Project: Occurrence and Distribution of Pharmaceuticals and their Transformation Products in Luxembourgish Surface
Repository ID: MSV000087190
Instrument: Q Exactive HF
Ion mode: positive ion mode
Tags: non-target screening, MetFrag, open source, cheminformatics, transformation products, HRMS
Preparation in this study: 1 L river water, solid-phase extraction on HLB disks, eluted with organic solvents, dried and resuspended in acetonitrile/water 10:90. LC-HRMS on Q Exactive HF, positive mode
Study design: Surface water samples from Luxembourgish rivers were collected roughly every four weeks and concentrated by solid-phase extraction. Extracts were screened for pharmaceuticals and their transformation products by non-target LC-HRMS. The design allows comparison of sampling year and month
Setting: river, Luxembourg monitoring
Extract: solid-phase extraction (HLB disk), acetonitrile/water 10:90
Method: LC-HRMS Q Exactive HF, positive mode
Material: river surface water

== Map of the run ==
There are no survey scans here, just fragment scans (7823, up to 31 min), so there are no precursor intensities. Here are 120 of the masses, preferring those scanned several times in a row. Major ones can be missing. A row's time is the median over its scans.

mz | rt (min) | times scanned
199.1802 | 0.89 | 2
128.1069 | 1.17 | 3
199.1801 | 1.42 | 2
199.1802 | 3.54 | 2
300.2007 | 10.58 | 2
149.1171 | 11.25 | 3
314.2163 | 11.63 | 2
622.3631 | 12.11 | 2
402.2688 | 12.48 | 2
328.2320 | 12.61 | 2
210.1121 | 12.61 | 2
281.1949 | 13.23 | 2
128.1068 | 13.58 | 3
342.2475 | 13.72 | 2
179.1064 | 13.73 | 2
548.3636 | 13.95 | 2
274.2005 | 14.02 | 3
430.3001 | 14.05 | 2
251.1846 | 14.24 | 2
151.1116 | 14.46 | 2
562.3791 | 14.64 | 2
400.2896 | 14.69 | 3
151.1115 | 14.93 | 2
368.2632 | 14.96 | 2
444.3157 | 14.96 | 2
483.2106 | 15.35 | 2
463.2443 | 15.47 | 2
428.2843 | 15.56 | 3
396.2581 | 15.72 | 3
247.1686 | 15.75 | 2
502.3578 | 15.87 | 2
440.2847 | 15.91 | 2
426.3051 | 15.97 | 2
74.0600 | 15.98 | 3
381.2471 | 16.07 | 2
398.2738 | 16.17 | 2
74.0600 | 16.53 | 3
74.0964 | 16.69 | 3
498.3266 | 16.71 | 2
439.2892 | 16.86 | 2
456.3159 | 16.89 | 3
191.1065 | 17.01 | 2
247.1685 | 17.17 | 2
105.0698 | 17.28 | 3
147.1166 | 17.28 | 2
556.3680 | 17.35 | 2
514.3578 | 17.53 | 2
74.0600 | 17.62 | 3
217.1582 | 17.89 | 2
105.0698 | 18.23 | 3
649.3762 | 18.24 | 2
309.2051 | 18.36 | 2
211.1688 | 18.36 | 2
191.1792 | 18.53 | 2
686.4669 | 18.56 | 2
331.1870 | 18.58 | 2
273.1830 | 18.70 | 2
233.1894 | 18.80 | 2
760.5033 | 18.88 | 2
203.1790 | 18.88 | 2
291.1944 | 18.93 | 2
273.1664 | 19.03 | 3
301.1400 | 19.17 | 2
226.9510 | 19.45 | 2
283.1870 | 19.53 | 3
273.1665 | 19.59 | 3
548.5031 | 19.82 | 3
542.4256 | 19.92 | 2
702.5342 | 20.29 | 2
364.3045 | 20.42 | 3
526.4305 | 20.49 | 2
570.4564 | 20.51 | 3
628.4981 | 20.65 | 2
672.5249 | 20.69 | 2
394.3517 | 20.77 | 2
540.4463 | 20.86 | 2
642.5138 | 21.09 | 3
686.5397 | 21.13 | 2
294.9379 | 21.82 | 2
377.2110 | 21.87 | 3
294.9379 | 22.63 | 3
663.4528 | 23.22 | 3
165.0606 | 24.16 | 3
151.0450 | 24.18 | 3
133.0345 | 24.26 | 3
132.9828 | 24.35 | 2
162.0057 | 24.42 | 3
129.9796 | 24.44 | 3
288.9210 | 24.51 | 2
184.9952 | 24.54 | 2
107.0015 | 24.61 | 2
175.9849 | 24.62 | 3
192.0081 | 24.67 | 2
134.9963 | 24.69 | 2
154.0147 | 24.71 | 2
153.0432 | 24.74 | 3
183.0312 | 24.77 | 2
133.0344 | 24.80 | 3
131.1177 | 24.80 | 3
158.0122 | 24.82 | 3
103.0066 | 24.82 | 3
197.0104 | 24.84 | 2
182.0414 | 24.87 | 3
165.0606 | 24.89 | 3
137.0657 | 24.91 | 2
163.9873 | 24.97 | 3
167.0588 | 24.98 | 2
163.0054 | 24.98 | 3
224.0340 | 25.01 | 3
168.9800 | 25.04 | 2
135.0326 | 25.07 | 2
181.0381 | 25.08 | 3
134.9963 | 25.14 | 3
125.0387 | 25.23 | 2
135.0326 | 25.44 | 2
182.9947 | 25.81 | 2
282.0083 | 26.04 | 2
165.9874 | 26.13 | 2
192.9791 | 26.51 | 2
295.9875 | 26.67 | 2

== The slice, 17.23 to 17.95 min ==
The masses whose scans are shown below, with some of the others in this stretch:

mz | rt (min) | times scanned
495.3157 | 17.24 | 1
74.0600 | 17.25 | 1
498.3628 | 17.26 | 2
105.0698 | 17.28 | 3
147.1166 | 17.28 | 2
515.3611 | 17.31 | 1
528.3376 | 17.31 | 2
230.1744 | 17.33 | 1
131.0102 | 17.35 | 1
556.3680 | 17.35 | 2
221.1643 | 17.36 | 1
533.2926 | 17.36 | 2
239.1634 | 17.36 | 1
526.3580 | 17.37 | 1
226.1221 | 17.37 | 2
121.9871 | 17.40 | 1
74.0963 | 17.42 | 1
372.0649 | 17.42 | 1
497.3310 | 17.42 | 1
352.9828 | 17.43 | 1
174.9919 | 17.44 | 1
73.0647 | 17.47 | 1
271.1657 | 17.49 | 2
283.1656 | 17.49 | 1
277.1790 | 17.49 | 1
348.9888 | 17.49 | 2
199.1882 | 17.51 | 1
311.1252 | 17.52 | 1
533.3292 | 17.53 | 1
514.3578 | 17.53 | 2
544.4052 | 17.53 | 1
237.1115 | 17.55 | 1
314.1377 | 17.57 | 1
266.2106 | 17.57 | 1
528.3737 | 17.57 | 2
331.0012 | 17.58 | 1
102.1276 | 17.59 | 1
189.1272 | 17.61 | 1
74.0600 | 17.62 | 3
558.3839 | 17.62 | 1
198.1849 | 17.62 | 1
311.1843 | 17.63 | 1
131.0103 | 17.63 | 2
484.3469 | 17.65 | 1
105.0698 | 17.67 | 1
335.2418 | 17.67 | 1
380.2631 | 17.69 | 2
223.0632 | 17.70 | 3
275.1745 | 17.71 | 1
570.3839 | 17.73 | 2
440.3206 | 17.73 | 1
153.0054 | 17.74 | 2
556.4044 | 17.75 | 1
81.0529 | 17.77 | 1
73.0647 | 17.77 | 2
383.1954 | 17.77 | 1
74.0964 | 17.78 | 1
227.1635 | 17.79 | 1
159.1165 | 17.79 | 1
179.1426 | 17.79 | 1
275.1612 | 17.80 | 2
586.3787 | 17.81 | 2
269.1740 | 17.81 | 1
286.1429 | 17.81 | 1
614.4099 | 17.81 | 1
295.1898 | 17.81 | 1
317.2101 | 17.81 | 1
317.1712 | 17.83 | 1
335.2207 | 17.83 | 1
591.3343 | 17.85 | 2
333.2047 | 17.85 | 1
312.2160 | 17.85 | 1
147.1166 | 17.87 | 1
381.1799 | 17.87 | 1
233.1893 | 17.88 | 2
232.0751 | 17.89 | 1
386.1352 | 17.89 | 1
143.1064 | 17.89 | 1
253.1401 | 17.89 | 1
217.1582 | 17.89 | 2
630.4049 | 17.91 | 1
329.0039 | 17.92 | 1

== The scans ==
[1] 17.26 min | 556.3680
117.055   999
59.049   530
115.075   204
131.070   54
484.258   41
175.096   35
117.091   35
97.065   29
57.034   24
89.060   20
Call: Assigned product ions: 131.070 C6H11O3+, 117.055 C5H9O3+, 115.075 C6H11O2+, 59.049 C3H7O+. C26H54NO11+; most likely C26H50O11 as [M+NH4]+. No structure assigned. Estimated probability 0.83.

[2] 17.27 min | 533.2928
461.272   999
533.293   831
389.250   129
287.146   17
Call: Tentative composition C24H46NaO11+. Estimated probability 0.54.
Ranked candidates for C24H46O11 [M+Na]+:
  CCCCCCCCCCCCOC1OC(CO)C(OC2OC(CO)C(O)C(O)C2O)C(O)C1O 30%
  something else 70%

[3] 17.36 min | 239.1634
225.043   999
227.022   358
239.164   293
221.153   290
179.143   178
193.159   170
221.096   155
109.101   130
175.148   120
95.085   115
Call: Mass differences fit H2O to 221.153, CH2O2 to 193.159, C2H4O2 to 179.143, CH2O2 + H2O to 175.148. C14H23O3+; most likely C14H22O3 as [M+H]+. No structure assigned.

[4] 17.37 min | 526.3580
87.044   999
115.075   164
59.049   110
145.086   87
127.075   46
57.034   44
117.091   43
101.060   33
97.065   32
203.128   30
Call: Small ions: 87.044 C4H7O2+, 59.049 C3H7O+. Formula candidates: C25H52NO10+ 0.73. The first would be C25H48O10 as [M+NH4]+. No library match.

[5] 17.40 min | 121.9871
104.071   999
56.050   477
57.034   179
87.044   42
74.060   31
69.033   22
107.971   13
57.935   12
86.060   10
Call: Likely inorganic or metal-containing ion. This scan alone may not settle the call. Estimated probability 0.73.

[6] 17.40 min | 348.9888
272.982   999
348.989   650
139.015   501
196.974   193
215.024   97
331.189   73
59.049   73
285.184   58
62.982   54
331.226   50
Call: [M+Na]+ of C9H18Cl3O4P; probably Tris(1-chloro-2-propyl)phosphate, CC(CCl)OP(=O)(OC(C)CCl)OC(C)CCl or a near isomer. Estimated probability 0.82. Likely class: Organic phosphoric acids and derivatives.
Ranked candidates for C9H18Cl3O4P [M+Na]+:
  Tris(1-chloro-2-propyl)phosphate, CC(CCl)OP(=O)(OC(C)CCl)OC(C)CCl 36%
  Tris(3-chloropropyl) phosphate, O=P(OCCCCl)(OCCCCl)OCCCCl 7%
  Tris(2-chloropropyl) phosphate, CC(Cl)COP(=O)(OCC(C)Cl)OCC(C)Cl 5%
  something else 52%

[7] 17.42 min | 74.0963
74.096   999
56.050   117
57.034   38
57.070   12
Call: Mass differences fit NH3 to 57.070. Tentative composition C4H12N+.

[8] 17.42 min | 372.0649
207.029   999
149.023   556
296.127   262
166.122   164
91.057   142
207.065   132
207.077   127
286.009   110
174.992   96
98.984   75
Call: Formula candidates: C15H19NO6PS+ 0.32. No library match.

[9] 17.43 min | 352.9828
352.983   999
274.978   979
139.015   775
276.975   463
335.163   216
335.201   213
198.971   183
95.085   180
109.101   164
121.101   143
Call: Likely inorganic or metal-containing ion. This scan alone may not settle the call. Estimated probability 0.68.

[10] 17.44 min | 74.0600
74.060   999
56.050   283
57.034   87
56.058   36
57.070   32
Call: Mass differences fit NH3 to 57.034, H2O to 56.050. C3H8NO+; most likely C3H7NO as [M+H]+. No structure assigned. Estimated probability 0.92.
Ranked candidates for C3H7NO [M+H]+:
  Aminoacetone, CC(=O)CN 32%
  something else 68%

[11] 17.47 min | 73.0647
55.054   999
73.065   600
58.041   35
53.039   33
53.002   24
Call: Mass differences fit H2O to 55.054. C4H9O+; most likely C4H8O as [M+H]+. No structure assigned. Estimated probability 0.95. Likely class: Organooxygen compounds.
Ranked candidates for C4H8O [M+H]+:
  Butanone, CCC(C)=O 47%
  2-methylpropanal, CC(C)C=O 11%
  something else 42%

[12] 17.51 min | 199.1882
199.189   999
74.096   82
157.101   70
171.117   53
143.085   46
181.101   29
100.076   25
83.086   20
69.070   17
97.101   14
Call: Small ions: 74.096 C4H12N+. No confident formula. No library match.

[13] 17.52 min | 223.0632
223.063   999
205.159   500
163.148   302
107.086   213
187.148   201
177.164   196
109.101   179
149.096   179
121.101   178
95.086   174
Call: Small ions: 107.086 C8H11+, 95.086 C7H11+. No confident formula. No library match.

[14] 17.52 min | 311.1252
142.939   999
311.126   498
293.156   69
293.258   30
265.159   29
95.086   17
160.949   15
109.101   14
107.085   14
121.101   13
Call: Tentative composition C17H20NaO4+. Another ion of the same compound would help confirm this.

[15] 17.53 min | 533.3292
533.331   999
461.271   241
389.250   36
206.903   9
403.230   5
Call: C25H50NaO10+; most likely C25H50O10 as [M+Na]+. No structure assigned. Another ion of the same compound would help confirm this. Estimated probability 0.81.

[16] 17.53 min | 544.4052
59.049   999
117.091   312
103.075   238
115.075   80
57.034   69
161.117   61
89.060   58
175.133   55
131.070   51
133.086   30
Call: Assigned ions: 117.091 C6H13O2+, 59.049 C3H7O+. C26H58NO10+; most likely C26H54O10 as [M+NH4]+. No structure assigned. Estimated probability 0.83. Likely class: Organooxygen compounds.
Ranked candidates for C26H54O10 [M+NH4]+:
  CC(O)COC(C)COC(C)COC(C)COC(C)COC(C)COC(C)COC(C)COCCO (in silico) 13%
  CC(CO)OCC(C)OCC(C)OCC(C)OCC(C)OCC(C)OCC(C)OCC(C)OCCO (in silico) 7%
  something else 80%

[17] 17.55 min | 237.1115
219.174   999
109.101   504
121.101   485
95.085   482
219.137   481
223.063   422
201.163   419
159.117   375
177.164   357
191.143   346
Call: Ion formula C13H17O4+; adduct and structure open. This scan alone may not settle the call. Estimated probability 0.97.

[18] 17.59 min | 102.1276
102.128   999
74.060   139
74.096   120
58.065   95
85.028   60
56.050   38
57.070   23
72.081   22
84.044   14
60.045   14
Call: Mass differences fit C2H4 to 74.096, C2H7N to 57.070. Ion formula C6H16N+; adduct and structure open. Estimated probability 1.00. Likely class: Organonitrogen compounds.

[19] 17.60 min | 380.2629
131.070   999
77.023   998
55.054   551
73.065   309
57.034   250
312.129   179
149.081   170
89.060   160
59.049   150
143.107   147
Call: Fragment formulas: 131.070 C6H11O3+, 77.023 C2H5O3+, 55.054 C4H7+. C18H38NO7+; most likely C18H34O7 as [M+NH4]+. No structure assigned. Estimated probability 0.90.

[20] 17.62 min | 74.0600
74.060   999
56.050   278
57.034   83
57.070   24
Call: Mass differences fit NH3 to 57.034, H2O to 56.050. C3H8NO+; most likely C3H7NO as [M+H]+. No structure assigned. Estimated probability 0.92.
Ranked candidates for C3H7NO [M+H]+:
  Aminoacetone, CC(=O)CN 32%
  something else 68%

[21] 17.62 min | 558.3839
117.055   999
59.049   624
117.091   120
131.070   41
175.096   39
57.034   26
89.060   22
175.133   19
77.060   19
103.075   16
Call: Fragment formulas: 131.070 C6H11O3+, 117.091 C6H13O2+, 117.055 C5H9O3+, 59.049 C3H7O+. C26H56NO11+; most likely C26H52O11 as [M+NH4]+. No structure assigned. Estimated probability 0.86.
Ranked candidates for C26H52O11 [M+NH4]+:
  CC(O)COC(C)COC(C)COC(C)COC(C)COC(C)COC(C)COC(C)COCC(=O)O (in silico) 11%
  CC(CO)OCC(C)OCC(C)OCC(C)OCC(C)OCC(C)OCC(C)OCC(C)OCC(=O)O (in silico) 3%
  something else 86%

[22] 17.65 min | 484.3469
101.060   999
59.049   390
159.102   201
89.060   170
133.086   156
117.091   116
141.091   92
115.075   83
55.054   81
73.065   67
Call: Fragment formulas: 159.102 C8H15O3+, 101.060 C5H9O2+, 89.060 C4H9O2+, 59.049 C3H7O+. C23H50NO9+; most likely C23H46O9 as [M+NH4]+. No structure assigned. Estimated probability 0.90.

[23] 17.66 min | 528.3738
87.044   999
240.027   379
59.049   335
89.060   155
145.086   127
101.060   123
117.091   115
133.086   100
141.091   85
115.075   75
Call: Appears at about the same time as scan 15, and the two masses fit one molecule, C25H50O10, as [M+Na]+ there and [M+NH4]+ here. The ion is then C25H54NO10+.

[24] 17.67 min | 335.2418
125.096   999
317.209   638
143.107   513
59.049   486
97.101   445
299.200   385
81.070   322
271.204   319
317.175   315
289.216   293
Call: Small ions: 97.101 C7H13+, 81.070 C6H9+, 59.049 C3H7O+. No confident formula. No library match.

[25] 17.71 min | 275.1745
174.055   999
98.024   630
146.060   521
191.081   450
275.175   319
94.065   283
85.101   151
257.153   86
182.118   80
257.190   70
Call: Fragments: 191.081 C10H11N2O2+, 174.055 C10H8NO2+, 146.060 C9H8NO+, 98.024 C4H4NO2+. C16H23N2O2+; most likely C16H22N2O2 as [M+H]+. No structure assigned. Estimated probability 0.77.

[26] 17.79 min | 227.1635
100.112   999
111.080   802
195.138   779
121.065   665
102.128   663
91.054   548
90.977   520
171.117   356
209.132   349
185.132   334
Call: Mass differences fit CH4O to 195.138. C13H23O3+; most likely C13H22O3 as [M+H]+. No structure assigned. This scan alone may not settle the call. Estimated probability 0.72.
Ranked candidates for C13H22O3 [M+H]+:
  Methyl dihydrojasmonate, CCCCCC1C(=O)CCC1CC(=O)OC 10%
  something else 90%

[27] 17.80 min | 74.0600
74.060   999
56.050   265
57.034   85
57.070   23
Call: Mass differences fit NH3 to 57.034, H2O to 56.050. C3H8NO+; most likely C3H7NO as [M+H]+. No structure assigned. Estimated probability 0.92.
Ranked candidates for C3H7NO [M+H]+:
  Aminoacetone, CC(=O)CN 32%
  something else 68%

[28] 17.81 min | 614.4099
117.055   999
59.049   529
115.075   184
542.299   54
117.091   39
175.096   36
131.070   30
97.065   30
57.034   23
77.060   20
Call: C29H60NO12+; most likely C29H56O12 as [M+NH4]+. No structure assigned. Estimated probability 0.83.

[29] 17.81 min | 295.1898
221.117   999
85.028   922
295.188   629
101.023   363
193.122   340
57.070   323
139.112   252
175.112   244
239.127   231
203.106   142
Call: Assigned product ions: 221.117 C13H17O3+, 193.122 C12H17O2+, 175.112 C12H15O+, 139.112 C9H15O+, 101.023 C4H5O3+, 85.028 C4H5O2+. Formula C17H26O4, ion [M+H]+. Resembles 6-Gingerol (CCCCCC(O)CC(=O)CCc1ccc(O)c(OC)c1) but not peak for peak; possibly an isomer. (Benzenoids / Phenols)

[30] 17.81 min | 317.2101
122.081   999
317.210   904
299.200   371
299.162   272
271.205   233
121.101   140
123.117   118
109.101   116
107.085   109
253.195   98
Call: Mass differences fit H2O to 299.200, CH2O2 to 271.205. Tentative composition C20H29O3+.

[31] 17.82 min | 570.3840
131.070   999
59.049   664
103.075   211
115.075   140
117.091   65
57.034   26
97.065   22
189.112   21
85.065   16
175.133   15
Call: Tentative composition C27H56NO11+. Estimated probability 0.76.

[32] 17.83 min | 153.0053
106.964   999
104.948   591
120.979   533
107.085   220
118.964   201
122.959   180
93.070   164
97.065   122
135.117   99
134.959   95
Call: Likely inorganic or metal-containing ion. This scan alone may not settle the call. Estimated probability 0.78.

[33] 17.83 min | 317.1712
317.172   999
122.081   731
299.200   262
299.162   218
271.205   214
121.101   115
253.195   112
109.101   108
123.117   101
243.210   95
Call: Elutes with scan 29, and together they fit one molecule, C17H26O4, as [M+H]+ there and [M+Na]+ here. So this ion is probably C17H26NaO4+.

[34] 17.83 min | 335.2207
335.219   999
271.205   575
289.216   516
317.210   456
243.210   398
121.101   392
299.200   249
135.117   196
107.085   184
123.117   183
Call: Losses: CH2O2 (formic acid (or H2O + CO)) to 289.216. Level 3: C20H30O4 | [M+H]+ | C=CC1(C)CC(O)C2(CCC3C(C)(C(=O)O)CCCC3(C)C2=O)C1 or isomer. Class: Organic oxygen compounds > Organooxygen compounds.

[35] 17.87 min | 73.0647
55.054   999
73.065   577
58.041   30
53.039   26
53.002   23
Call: Mass differences fit H2O to 55.054. C4H9O+; most likely C4H8O as [M+H]+. No structure assigned. Estimated probability 0.95. Likely class: Organooxygen compounds.
Ranked candidates for C4H8O [M+H]+:
  Butanone, CCC(C)=O 47%
  2-methylpropanal, CC(C)C=O 11%
  something else 42%

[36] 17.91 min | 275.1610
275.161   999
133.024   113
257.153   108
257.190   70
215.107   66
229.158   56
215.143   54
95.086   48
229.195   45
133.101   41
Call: C15H24NaO3+; most likely C15H24O3 as [M+Na]+. No structure assigned. Another ion of the same compound would help confirm this. Estimated probability 0.77.

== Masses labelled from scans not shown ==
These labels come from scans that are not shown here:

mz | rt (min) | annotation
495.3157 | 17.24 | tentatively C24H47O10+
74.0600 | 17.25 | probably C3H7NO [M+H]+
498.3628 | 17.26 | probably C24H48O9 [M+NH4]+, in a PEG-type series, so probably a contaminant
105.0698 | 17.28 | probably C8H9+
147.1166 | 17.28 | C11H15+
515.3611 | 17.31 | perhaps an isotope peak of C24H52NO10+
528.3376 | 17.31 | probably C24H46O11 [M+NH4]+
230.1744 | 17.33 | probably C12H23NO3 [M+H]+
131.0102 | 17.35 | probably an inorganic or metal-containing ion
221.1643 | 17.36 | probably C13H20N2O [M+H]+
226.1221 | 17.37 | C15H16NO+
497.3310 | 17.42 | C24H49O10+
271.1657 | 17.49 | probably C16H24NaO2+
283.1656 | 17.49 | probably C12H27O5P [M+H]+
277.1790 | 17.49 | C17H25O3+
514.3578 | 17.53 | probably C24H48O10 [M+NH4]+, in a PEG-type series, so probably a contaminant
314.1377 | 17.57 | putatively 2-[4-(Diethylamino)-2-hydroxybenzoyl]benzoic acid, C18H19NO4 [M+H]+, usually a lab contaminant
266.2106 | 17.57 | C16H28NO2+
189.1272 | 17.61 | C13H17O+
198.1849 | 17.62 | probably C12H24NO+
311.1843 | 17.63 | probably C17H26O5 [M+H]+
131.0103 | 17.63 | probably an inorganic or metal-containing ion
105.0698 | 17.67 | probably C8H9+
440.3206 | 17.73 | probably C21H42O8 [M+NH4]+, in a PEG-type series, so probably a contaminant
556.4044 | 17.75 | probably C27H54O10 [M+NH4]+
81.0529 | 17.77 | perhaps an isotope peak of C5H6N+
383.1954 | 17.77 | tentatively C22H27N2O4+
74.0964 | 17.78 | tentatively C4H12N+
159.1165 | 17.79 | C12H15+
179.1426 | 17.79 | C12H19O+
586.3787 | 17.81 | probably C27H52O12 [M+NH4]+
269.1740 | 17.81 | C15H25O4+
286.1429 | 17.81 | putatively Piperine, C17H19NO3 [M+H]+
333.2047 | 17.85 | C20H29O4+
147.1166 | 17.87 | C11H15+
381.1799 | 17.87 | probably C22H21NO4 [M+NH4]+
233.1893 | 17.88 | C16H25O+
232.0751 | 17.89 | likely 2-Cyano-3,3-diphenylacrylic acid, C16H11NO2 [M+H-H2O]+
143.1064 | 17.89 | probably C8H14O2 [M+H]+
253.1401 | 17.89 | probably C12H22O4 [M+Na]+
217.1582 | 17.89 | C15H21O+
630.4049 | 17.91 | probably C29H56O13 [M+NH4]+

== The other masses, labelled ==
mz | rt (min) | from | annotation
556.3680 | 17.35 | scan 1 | probably C26H50O11 [M+NH4]+
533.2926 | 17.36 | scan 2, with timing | probably [M+Na]+ of the molecule that gives 528.3376 (C24H46O11)
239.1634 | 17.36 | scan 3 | probably C14H22O3 [M+H]+
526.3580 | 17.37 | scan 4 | no label
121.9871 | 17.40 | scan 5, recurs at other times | probably an inorganic or metal-containing ion (perhaps background, or a peak's tail)
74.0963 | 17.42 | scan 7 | tentatively C4H12N+
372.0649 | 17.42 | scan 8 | no label
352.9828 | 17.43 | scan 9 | probably an inorganic or metal-containing ion
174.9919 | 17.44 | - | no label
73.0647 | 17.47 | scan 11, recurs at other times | probably C4H8O [M+H]+ (perhaps background, or a peak's tail)
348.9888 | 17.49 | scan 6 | likely Tris(1-chloro-2-propyl)phosphate or an isomer, C9H18Cl3O4P [M+Na]+, usually a lab contaminant
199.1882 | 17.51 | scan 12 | no label
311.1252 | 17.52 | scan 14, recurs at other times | tentatively C17H20NaO4+ (perhaps background, or a peak's tail)
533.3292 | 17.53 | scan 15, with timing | probably [M+Na]+ of the molecule that gives 528.3737 (C25H50O10), in a PEG-type series, so probably a contaminant
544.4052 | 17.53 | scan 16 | probably C26H54O10 [M+NH4]+
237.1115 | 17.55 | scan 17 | probably C13H17O4+
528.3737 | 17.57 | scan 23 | probably C25H50O10 [M+NH4]+, in a PEG-type series, so probably a contaminant
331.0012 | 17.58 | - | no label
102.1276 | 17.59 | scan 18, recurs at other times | C6H16N+ (perhaps background, or a peak's tail)
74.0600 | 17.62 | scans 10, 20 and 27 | probably C3H7NO [M+H]+
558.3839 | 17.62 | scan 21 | probably C26H52O11 [M+NH4]+, in a PEG-type series, so probably a contaminant
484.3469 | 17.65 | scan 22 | probably C23H46O9 [M+NH4]+, in a PEG-type series, so probably a contaminant
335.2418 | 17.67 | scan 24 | no label
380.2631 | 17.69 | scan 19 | probably C18H34O7 [M+NH4]+
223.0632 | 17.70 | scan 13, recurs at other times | no label (perhaps background, or a peak's tail)
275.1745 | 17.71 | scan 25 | probably C16H22N2O2 [M+H]+
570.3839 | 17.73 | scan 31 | tentatively C27H56NO11+
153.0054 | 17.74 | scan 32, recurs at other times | probably an inorganic or metal-containing ion (perhaps background, or a peak's tail)
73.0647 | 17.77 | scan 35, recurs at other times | probably C4H8O [M+H]+ (perhaps background, or a peak's tail)
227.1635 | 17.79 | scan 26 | probably C13H22O3 [M+H]+
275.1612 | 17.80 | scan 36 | probably C15H24O3 [M+Na]+
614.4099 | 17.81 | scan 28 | probably C29H56O12 [M+NH4]+
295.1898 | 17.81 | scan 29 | tentatively 6-Gingerol or an isomer, C17H26O4 [M+H]+
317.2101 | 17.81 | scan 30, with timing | probably [M+H-H2O]+ of the molecule that gives 335.2207 (C20H30O4)
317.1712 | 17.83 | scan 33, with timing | probably [M+Na]+ of the molecule that gives 295.1898 (tentatively 6-Gingerol or an isomer)
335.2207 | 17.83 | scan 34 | tentatively C=CC1(C)CC(O)C2(CCC3C(C)(C(=O)O)CCCC3(C)C2=O)C1 or an isomer, C20H30O4 [M+H]+
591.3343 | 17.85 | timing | probably [M+Na]+ of the molecule that gives 586.3787 (C27H52O12)
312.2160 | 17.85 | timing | probably [M+NH4]+ of the molecule that gives 295.1898 (tentatively 6-Gingerol or an isomer)
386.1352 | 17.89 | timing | probably [M+Na]+ of the molecule that gives 381.1799 (C22H21NO4)
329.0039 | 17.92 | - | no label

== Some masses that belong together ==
- At 17.31 min, 2 masses probably come from one molecule, C24H46O11: 528.3376 [M+NH4]+ and 533.2926 [M+Na]+.
- At 17.57 min, 2 masses probably come from one molecule, C25H50O10, in a PEG-type series, so probably a contaminant: 528.3737 [M+NH4]+ and 533.3292 [M+Na]+.
- At 17.81 min, 2 masses probably come from one molecule, C27H52O12: 586.3787 [M+NH4]+ and 591.3343 [M+Na]+.
- At 17.81 min, 3 masses probably come from one molecule, tentatively 6-Gingerol or an isomer (C17H26O4): 295.1898 [M+H]+, 317.1712 [M+Na]+ and 312.2160 [M+NH4]+.
- At 17.83 min, 2 masses probably come from one molecule, tentatively C=CC1(C)CC(O)C2(CCC3C(C)(C(=O)O)CCCC3(C)C2=O)C1 or an isomer (C20H30O4): 335.2207 [M+H]+ and 317.2101 [M+H-H2O]+.
- At 17.87 min, 2 masses probably come from one molecule, C22H21NO4: 381.1799 [M+NH4]+ and 386.1352 [M+Na]+.